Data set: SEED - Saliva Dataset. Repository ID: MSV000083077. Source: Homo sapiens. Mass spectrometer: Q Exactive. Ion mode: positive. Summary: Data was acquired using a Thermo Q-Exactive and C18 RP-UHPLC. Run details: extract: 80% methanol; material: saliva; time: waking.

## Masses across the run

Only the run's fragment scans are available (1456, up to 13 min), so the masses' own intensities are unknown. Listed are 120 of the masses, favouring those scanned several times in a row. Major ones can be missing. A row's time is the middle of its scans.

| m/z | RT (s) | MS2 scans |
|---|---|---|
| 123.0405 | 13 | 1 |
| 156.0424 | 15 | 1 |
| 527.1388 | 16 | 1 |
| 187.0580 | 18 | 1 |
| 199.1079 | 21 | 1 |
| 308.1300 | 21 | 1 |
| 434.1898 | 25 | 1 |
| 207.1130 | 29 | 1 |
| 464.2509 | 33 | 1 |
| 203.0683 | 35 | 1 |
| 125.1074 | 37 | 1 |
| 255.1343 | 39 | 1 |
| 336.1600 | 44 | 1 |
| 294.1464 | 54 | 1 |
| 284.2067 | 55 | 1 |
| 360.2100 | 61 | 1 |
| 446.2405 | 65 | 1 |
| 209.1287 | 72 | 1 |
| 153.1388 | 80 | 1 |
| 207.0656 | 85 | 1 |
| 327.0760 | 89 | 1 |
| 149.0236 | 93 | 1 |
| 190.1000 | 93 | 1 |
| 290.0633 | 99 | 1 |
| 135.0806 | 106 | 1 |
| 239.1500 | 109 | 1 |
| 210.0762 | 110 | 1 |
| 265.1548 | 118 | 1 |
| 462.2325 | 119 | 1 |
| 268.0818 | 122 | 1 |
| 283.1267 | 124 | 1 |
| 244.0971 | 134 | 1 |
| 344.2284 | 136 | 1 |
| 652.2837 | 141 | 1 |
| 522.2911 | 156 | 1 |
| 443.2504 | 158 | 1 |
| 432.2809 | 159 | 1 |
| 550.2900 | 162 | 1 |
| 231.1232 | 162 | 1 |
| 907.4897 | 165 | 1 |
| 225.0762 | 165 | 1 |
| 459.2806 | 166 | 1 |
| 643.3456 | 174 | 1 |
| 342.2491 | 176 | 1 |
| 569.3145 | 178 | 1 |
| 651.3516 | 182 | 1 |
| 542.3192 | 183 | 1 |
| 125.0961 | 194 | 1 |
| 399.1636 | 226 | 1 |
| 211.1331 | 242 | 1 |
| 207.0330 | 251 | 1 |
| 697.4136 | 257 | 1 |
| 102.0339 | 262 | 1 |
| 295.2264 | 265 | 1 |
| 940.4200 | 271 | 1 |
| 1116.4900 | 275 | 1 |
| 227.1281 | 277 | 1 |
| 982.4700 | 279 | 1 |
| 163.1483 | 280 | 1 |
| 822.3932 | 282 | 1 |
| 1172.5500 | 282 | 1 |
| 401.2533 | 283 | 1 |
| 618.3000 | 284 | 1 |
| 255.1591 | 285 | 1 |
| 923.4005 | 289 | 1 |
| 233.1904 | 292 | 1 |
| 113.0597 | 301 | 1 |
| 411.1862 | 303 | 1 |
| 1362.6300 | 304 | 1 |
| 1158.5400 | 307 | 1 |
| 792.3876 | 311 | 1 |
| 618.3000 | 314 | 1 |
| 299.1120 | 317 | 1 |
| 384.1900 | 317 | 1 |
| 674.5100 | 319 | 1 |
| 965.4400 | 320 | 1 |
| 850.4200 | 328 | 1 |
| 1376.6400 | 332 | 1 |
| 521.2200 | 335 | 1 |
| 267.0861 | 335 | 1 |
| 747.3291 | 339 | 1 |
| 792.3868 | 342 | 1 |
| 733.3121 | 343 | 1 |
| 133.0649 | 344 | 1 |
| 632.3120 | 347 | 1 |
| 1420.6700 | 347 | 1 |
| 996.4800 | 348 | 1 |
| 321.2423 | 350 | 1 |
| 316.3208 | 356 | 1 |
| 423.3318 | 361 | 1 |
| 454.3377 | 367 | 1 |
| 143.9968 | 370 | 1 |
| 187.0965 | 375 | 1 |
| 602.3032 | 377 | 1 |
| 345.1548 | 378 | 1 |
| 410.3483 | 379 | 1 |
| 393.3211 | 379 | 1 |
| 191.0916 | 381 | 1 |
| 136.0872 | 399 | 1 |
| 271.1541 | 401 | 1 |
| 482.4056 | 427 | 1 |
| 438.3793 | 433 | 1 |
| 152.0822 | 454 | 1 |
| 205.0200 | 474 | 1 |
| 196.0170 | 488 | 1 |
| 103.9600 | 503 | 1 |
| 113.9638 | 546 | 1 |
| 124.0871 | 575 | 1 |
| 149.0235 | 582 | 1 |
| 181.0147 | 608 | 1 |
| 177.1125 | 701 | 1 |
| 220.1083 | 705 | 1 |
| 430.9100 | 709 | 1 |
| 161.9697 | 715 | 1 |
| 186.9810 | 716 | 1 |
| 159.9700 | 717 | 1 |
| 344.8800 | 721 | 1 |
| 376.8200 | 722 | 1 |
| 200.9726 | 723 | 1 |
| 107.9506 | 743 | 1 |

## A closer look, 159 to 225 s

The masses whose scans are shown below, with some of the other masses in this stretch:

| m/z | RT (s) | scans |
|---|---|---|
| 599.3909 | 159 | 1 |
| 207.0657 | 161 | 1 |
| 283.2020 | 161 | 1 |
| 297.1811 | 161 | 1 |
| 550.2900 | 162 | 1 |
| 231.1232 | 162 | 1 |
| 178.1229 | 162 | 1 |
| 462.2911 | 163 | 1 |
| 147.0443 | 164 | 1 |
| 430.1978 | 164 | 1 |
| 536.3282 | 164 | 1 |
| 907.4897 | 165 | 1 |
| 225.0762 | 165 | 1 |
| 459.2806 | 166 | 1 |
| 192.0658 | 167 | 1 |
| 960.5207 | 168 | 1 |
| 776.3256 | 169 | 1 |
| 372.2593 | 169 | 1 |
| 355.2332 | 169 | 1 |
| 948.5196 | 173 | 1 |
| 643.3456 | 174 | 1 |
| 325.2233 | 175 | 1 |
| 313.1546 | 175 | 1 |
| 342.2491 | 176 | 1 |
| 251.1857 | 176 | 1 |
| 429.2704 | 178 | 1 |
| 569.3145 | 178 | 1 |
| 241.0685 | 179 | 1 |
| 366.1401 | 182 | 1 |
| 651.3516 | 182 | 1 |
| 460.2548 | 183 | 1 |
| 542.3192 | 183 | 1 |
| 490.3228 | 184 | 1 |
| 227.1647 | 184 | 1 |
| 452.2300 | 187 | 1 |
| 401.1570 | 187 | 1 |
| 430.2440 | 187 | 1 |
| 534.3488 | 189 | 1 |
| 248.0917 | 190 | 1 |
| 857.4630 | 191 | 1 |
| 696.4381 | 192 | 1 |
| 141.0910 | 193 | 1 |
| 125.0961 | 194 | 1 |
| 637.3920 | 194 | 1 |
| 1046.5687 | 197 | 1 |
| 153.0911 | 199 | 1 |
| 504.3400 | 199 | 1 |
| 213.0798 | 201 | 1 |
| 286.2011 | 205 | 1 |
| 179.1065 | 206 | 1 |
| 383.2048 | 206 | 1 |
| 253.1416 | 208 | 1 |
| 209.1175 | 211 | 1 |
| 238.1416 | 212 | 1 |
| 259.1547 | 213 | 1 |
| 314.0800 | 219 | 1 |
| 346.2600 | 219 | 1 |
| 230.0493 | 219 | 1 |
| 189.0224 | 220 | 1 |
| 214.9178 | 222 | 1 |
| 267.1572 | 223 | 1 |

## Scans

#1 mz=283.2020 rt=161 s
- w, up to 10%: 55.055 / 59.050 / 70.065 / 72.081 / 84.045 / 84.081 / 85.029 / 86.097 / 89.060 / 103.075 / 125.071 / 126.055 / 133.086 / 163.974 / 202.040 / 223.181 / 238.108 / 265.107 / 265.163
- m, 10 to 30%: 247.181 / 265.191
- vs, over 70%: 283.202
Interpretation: Ion C15H27N2O3+, likely [M+H]+ of C15H26N2O3; structure open. Confidence 0.86.
Candidates for C15H26N2O3 [M+H]+, with the chance of each:
0.12 Cadiamine, OCC1CC(C2CCCC(O)=N2)CN2CCC(O)CC12
0.88 other
Annotated peaks:
55.055 C4H7+
59.050 C3H7O+
70.065 C4H8N+
72.081 C4H10N+
84.045 C4H6NO+
84.081 C5H10N+
85.029 C4H5O2+
103.075 C5H11O2+
125.071 C6H9N2O+
126.055 C6H8NO2+
223.181 C13H23N2O+ (C2H4O2 lost)
247.181 C15H23N2O+ (2 H2O lost)
265.191 C15H25N2O2+ (H2O lost)
283.202 C15H27N2O3+ (precursor)

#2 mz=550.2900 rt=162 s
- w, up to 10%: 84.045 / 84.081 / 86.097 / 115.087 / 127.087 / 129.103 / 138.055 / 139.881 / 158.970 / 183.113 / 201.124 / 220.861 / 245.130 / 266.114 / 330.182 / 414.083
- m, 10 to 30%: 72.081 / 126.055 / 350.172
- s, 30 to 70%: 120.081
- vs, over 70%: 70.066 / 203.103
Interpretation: Ion C26H40N5O8+, likely [M+H]+ of C26H39N5O8; structure open. Confidence 0.98. Class: Polypeptides.
Candidates for C26H39N5O8 [M+H]+, with the chance of each:
0.10 CC(C)C(N)C(=O)NC(C(=O)NC(Cc1ccccc1)C(=O)N1CCCC1C(=O)NC(CO)C(=O)O)C(C)O (in silico)
0.90 other
Annotated peaks:
70.066 C4H8N+
72.081 C4H10N+
84.045 C4H6NO+
84.081 C5H10N+
86.097 C5H12N+
120.081 C8H10N+
126.055 C6H8NO2+
183.113 C9H15N2O2+
203.103 C8H15N2O4+
350.172 C17H24N3O5+

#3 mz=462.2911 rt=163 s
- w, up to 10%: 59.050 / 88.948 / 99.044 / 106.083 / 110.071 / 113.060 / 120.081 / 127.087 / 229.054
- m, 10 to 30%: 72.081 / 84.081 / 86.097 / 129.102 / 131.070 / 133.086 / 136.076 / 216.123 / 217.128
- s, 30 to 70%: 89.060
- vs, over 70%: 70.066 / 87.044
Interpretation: Best ion formula, uncertain: C19H44NO11+. The call may need more than this one scan. Confidence 0.68.
Annotated peaks:
87.044 C4H7O2+
89.060 C4H9O2+
99.044 C5H7O2+
113.060 C6H9O2+
131.070 C6H11O3+
133.086 C6H13O3+
216.123 C10H18NO4+

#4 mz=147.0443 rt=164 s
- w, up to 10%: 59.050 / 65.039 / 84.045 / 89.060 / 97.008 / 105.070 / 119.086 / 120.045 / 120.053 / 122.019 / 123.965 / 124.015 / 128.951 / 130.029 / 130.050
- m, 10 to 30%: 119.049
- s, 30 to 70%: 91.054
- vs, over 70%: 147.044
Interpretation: Ion formula C9H7O2+; adduct and structure open. Confidence 1.00.
Annotated peaks:
91.054 C7H7+ (C2O2 lost)
119.049 C8H7O+ (CO lost)
147.044 C9H7O2+ (precursor)

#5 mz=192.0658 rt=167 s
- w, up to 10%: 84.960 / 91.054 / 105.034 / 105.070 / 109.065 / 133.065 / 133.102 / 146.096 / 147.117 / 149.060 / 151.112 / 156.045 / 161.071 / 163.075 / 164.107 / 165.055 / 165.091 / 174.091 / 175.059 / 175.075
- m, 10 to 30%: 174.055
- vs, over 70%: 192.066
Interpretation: Ion C10H10NO3+, likely [M+H]+ of C10H9NO3; structure open. Confidence 0.80.
Annotated peaks:
91.054 C7H7+
133.065 C9H9O+ (CHNO2 lost)
149.060 C9H9O2+ (HNCO lost)
156.045 C10H6NO+ (2 H2O lost)
165.055 C9H9O3+ (HCN lost)
174.055 C10H8NO2+ (H2O lost)
192.066 C10H10NO3+ (precursor)

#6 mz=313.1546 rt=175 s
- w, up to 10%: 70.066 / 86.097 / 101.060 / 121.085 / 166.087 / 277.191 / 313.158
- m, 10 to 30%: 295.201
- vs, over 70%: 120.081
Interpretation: Phe-Phe, NC(Cc1ccccc1)C(=O)NC(Cc1ccccc1)C(=O)O or a close isomer (C18H20N2O3, [M+H]+). Confidence 0.92. Class: Carboxylic acids and derivatives.
Annotated peaks:
70.066 C4H8N+
86.097 C5H12N+
120.081 C8H10N+
166.087 C9H12NO2+
313.158 C18H21N2O3+ (precursor)

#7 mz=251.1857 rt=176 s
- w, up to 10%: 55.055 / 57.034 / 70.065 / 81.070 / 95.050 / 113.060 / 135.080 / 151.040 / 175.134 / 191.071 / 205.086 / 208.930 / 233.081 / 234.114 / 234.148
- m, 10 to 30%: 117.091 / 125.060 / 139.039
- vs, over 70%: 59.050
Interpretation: Ion C12H27O5+, likely [M+H]+ of C12H26O5; structure open. Confidence 0.94.
Candidates for C12H26O5 [M+H]+, with the chance of each:
0.48 Tetrapropylene glycol, CC(O)COC(C)COC(C)COC(C)CO
0.05 CC(O)COCC(C)OC(C)COCC(C)O
0.04 1-[2-[2-(2-hydroxypropoxy)propoxy]propoxy]propan-2-ol, CC(O)COCC(C)OCC(C)OCC(C)O
0.04 CC(O)COC(C)COCC(C)OCC(C)O
0.39 other
Annotated peaks:
57.034 C3H5O+
59.050 C3H7O+
81.070 C6H9+
95.050 C6H7O+
113.060 C6H9O2+
117.091 C6H13O2+
125.060 C7H9O2+

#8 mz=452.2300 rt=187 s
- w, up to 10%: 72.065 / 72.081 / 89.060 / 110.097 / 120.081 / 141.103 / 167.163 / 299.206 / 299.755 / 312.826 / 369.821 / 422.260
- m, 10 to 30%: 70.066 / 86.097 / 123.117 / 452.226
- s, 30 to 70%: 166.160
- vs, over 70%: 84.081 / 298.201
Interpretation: Low-mass fragments fit 166.160 C11H20N+, 123.117 C9H15+, 120.081 C8H10N+, 86.097 C5H12N+, 84.081 C5H10N+, 72.081 C4H10N+, 70.066 C4H8N+. Commonly read as 84.081 (lysine or pipecolate immonium), 70.066 (proline immonium), though other structures fit. Ranked ion formulas (unconfirmed): C23H34NO8+, score 0.10.

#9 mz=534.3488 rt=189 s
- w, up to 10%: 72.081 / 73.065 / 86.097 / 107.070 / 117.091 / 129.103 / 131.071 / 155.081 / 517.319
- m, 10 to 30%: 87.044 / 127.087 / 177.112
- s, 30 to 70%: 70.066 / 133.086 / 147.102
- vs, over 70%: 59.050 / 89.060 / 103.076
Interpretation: Ion formula C23H52NO12+; adduct and structure open. Confidence 0.99.
Annotated peaks:
59.050 C3H7O+
87.044 C4H7O2+
89.060 C4H9O2+
103.076 C5H11O2+
133.086 C6H13O3+
147.102 C7H15O3+
177.112 C8H17O4+

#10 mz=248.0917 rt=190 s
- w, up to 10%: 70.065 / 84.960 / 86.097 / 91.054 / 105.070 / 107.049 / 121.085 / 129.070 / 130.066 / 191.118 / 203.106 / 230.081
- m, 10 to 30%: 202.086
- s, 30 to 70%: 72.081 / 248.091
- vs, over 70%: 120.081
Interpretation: Ion C13H14NO4+, likely [M+H]+ of C13H13NO4; structure open. Confidence 0.70.
Candidates, with the chance of each:
0.15 O=CC=CC(=O)NC(Cc1ccccc1)C(=O)O as [M+H]+ (in silico)
0.11 N-succinyl-phenylalanine, O=C(O)CCC(=O)NC(Cc1ccccc1)C(=O)O as [M+H-H2O]+
0.74 other
Annotated peaks:
70.065 C4H8N+
91.054 C7H7+
105.070 C8H9+
107.049 C7H7O+
120.081 C8H10N+
129.070 C10H9+
130.066 C9H8N+
202.086 C12H12NO2+ (CH2O2 lost)
230.081 C13H12NO3+ (H2O lost)
248.091 C13H14NO4+ (precursor)

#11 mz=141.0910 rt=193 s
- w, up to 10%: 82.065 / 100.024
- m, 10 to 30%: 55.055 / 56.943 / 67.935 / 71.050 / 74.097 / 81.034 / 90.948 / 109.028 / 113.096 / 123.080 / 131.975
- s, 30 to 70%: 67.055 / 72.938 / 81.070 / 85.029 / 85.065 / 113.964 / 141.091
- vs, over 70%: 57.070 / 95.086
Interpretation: Ion formula C8H13O2+; adduct and structure open. Confidence 1.00.
Candidates for C8H14O3 [M+H-H2O]+, with the chance of each:
0.31 4-keto-n-caprylic acid, CCCCC(=O)CCC(=O)O
0.69 other
Annotated peaks:
55.055 C4H7+ (C4H6O2 lost)
57.070 C4H9+ (C4H4O2 lost)
67.055 C5H7+ (C3H6O2 lost)
71.050 C4H7O+ (C4H6O lost)
81.034 C5H5O+ (C3H8O lost)
81.070 C6H9+ (C2H4O2 lost)
85.029 C4H5O2+ (C4H8 lost)
85.065 C5H9O+ (C3H4O lost)
95.086 C7H11+ (CH2O2 lost)
113.096 C7H13O+ (CO lost)
123.080 C8H11O+ (H2O lost)
141.091 C8H13O2+ (precursor)

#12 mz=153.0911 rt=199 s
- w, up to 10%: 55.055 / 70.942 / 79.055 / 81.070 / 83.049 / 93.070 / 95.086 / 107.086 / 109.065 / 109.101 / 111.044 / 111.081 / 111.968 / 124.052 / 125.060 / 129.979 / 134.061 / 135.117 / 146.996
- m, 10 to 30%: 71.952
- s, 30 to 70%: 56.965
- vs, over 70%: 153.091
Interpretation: Ion formula C9H13O2+; adduct and structure open.

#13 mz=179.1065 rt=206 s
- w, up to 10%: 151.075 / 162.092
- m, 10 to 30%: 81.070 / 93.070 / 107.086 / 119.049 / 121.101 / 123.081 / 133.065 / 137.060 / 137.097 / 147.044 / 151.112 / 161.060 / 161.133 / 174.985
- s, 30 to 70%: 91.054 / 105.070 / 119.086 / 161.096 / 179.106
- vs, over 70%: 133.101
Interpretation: Ion C11H15O2+, likely [M+H]+ of C11H14O2; structure open. Confidence 0.74.
Candidates, with the chance of each:
0.19 Loliolide, CC1(C)CC(O)CC2(C)OC(=O)C=C12 as [M+H-H2O]+
0.04 4a,7-dimethyl-6,8a-dihydro-5H-chromen-2-one, CC1=CC2OC(=O)C=CC2(C)CC1 as [M+H]+
0.77 other
Annotated peaks:
81.070 C6H9+ (C5H6O2 lost)
91.054 C7H7+ (C4H8O2 lost)
93.070 C7H9+ (C4H6O2 lost)
105.070 C8H9+ (C3H6O2 lost)
107.086 C8H11+ (C3H4O2 lost)
119.049 C8H7O+ (C3H8O lost)
119.086 C9H11+ (C2H4O2 lost)
121.101 C9H13+ (C2H2O2 lost)
123.081 C8H11O+ (C3H4O lost)
133.065 C9H9O+ (C2H6O lost)
133.101 C10H13+ (CH2O2 lost)
137.060 C8H9O2+ (C3H6 lost)
137.097 C9H13O+ (C2H2O lost)
151.075 C9H11O2+ (C2H4 lost)
151.112 C10H15O+ (CO lost)
161.096 C11H13O+ (H2O lost)
179.106 C11H15O2+ (precursor)

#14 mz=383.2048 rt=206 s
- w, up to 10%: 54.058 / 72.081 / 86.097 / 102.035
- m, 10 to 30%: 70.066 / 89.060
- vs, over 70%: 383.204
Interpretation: Low-mass fragments fit 89.060 C4H9O2+, 86.097 C5H12N+, 72.081 C4H10N+, 70.066 C4H8N+. Commonly read as 89.060 (polyethylene glycol unit), 86.097 (leucine or isoleucine immonium), 70.066 (proline immonium), though other structures fit.

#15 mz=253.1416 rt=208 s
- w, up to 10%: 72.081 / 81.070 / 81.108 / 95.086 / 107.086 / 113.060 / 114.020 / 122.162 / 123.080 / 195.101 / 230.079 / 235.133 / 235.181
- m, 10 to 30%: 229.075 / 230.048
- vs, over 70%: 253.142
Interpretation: Best ion formula, uncertain: C12H22NaO4+. The call may need more than this one scan.

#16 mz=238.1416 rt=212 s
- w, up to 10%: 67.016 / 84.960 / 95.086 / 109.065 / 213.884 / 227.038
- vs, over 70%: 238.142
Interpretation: Ion C11H21NNaO3+, likely [M+Na]+ of C11H21NO3; structure open. Confidence 0.75.
Candidates for C11H21NO3 [M+Na]+, with the chance of each:
0.38 Hexaminolevulinate, CCCCCCOC(=O)CCC(=O)CN
0.06 ethyl 4-oxo-4-(pentylamino)butanoate, CCCCCNC(=O)CCC(=O)OCC
0.56 other
Annotated peaks:
67.016 C2H4NaO+
95.086 C7H11+
109.065 C7H9O+
238.142 C11H21NNaO3+ (precursor)

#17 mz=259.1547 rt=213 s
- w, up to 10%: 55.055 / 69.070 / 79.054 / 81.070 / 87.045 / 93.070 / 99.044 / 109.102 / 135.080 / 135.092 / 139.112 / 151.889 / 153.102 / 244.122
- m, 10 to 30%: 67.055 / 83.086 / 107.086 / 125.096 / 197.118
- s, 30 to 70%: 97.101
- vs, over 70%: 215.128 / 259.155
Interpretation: [M+H]+ of C13H22O5; best candidate, uncertain: 1,4,7-trioxacyclohexadecane-8,16-dione, O=C1CCCCCCCC(=O)OCCOCCO1. Confidence 0.53.
Candidates, with the chance of each:
0.53 1,4,7-trioxacyclohexadecane-8,16-dione, O=C1CCCCCCCC(=O)OCCOCCO1 as [M+H]+
0.05 9-[2-(2-hydroxyethoxy)ethoxy]-9-oxononanoic acid, O=C(O)CCCCCCCC(=O)OCCOCCO as [M+H-H2O]+
0.04 bis(2-hydroxyethyl) nonanedioate, O=C(CCCCCCCC(=O)OCCO)OCCO as [M+H-H2O]+
0.38 other
Annotated peaks:
55.055 C4H7+
67.055 C5H7+
79.054 C6H7+
81.070 C6H9+
83.086 C6H11+
97.101 C7H13+
107.086 C8H11+
125.096 C8H13O+
139.112 C9H15O+
197.118 C11H17O3+ (C2H6O2 lost)
215.128 C11H19O4+ (C2H4O lost)
259.155 C13H23O5+ (precursor)

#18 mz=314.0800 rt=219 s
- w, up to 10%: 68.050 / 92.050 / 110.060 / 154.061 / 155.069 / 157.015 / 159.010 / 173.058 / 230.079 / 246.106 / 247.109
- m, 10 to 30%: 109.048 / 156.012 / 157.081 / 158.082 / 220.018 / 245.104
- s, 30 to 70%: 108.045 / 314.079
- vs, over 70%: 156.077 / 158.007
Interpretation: Low-mass fragments fit 156.077 C6H10N3O2+, 108.045 C6H6NO+, 92.050 C6H6N+, 68.050 C4H6N+.

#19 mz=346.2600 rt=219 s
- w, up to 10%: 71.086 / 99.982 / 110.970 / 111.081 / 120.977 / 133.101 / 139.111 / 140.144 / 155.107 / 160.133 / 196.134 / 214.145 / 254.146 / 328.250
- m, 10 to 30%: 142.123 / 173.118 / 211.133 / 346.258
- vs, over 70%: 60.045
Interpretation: Ranked ion formulas (unconfirmed): C18H36NO5+, score 0.82. Top candidate: [M+H]+ of C18H35NO5. If C18H36NO5+: assigned ions: 214.145 C11H20NO3+, 173.118 C9H17O3+, 160.133 C8H18NO2+, 142.123 C8H16NO+, 71.086 C5H11+, 60.045 C2H6NO+.

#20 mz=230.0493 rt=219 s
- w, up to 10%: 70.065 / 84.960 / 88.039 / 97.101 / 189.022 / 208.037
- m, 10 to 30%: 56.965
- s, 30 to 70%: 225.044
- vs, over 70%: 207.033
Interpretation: Likely siloxane background ion. Confidence 0.95.

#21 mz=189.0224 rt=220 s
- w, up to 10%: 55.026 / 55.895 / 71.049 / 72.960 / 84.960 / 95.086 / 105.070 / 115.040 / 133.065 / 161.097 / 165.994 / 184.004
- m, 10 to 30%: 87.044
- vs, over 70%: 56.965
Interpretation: Likely inorganic or metal-containing ion. Confidence 0.80.

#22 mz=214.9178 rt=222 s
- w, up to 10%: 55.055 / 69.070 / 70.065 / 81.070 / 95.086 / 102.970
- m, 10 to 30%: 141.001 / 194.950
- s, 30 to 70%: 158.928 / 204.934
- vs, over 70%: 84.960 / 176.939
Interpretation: Likely inorganic or metal-containing ion. Confidence 0.80.

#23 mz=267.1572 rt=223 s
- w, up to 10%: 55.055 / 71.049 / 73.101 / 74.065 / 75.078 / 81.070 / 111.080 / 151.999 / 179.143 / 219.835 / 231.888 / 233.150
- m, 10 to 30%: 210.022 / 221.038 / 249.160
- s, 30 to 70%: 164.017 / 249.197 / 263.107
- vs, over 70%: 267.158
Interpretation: Low-mass fragments fit 81.070 C6H9+, 71.049 C4H7O+, 55.055 C4H7+.

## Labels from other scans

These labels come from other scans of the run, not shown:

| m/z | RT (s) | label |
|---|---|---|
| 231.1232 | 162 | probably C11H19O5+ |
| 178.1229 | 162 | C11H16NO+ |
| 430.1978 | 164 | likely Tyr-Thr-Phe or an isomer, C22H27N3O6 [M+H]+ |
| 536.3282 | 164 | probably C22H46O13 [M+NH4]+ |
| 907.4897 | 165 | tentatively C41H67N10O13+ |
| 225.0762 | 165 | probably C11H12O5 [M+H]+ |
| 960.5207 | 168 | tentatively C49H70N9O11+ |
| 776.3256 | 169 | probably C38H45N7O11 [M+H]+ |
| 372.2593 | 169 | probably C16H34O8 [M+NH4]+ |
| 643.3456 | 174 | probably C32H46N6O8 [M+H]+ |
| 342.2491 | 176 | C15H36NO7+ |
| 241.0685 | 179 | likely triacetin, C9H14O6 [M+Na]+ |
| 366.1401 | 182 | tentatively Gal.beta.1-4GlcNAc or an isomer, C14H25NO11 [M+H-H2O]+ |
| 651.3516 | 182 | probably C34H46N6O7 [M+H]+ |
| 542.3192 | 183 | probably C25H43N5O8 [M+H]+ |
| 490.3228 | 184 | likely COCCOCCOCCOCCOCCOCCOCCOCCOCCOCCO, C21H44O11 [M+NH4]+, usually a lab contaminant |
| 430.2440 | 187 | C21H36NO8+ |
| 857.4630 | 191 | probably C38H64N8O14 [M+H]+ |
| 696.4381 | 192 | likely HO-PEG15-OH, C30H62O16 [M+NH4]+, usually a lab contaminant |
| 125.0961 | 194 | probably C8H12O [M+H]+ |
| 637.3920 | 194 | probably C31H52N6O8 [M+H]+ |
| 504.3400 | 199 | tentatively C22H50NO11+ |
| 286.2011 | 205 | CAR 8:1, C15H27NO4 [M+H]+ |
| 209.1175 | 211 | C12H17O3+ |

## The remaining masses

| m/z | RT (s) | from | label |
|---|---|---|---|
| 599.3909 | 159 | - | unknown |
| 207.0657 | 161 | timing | probably [M+H-H2O]+ of the molecule that gives 225.0762 (C11H12O5) |
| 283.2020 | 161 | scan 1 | probably C15H26N2O3 [M+H]+ |
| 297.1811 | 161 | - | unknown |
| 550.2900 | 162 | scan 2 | probably C26H39N5O8 [M+H]+ |
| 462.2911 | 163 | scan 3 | tentatively C19H44NO11+ |
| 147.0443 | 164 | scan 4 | C9H7O2+ |
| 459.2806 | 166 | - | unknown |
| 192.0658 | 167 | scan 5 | probably C10H9NO3 [M+H]+ |
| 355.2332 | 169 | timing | probably [M+H]+ of the molecule that gives 372.2593 (C16H34O8) |
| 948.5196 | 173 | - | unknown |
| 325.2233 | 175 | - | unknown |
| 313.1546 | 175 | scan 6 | Phe-Phe or an isomer, C18H20N2O3 [M+H]+ |
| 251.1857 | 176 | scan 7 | probably C12H26O5 [M+H]+ |
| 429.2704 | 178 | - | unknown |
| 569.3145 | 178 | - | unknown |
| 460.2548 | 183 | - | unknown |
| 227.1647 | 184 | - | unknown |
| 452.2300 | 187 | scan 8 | unknown |
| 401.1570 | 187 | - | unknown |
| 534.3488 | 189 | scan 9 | C23H52NO12+ |
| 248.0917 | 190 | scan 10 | probably C13H13NO4 [M+H]+ |
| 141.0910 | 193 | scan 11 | C8H13O2+ |
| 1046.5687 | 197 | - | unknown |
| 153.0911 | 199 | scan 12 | probably C9H13O2+ |
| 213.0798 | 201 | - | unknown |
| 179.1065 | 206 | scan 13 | probably C11H14O2 [M+H]+ |
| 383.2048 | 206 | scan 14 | unknown |
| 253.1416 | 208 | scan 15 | tentatively C12H22NaO4+ |
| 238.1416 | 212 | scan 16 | probably C11H21NO3 [M+Na]+ |
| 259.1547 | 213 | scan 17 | tentatively 1,4,7-trioxacyclohexadecane-8,16-dione, C13H22O5 [M+H]+, usually a lab contaminant |
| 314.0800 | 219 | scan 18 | unknown |
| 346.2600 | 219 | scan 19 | unknown |
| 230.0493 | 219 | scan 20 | probably a siloxane background ion |
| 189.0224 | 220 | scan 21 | probably an inorganic or metal-containing ion |
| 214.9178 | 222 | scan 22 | probably an inorganic or metal-containing ion |
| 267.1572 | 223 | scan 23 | unknown |

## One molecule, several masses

- At 165 s, 2 masses probably come from one molecule, C11H12O5: 225.0762 [M+H]+ and 207.0657 [M+H-H2O]+.
- At 169 s, 2 masses probably come from one molecule, C16H34O8: 372.2593 [M+NH4]+ and 355.2332 [M+H]+.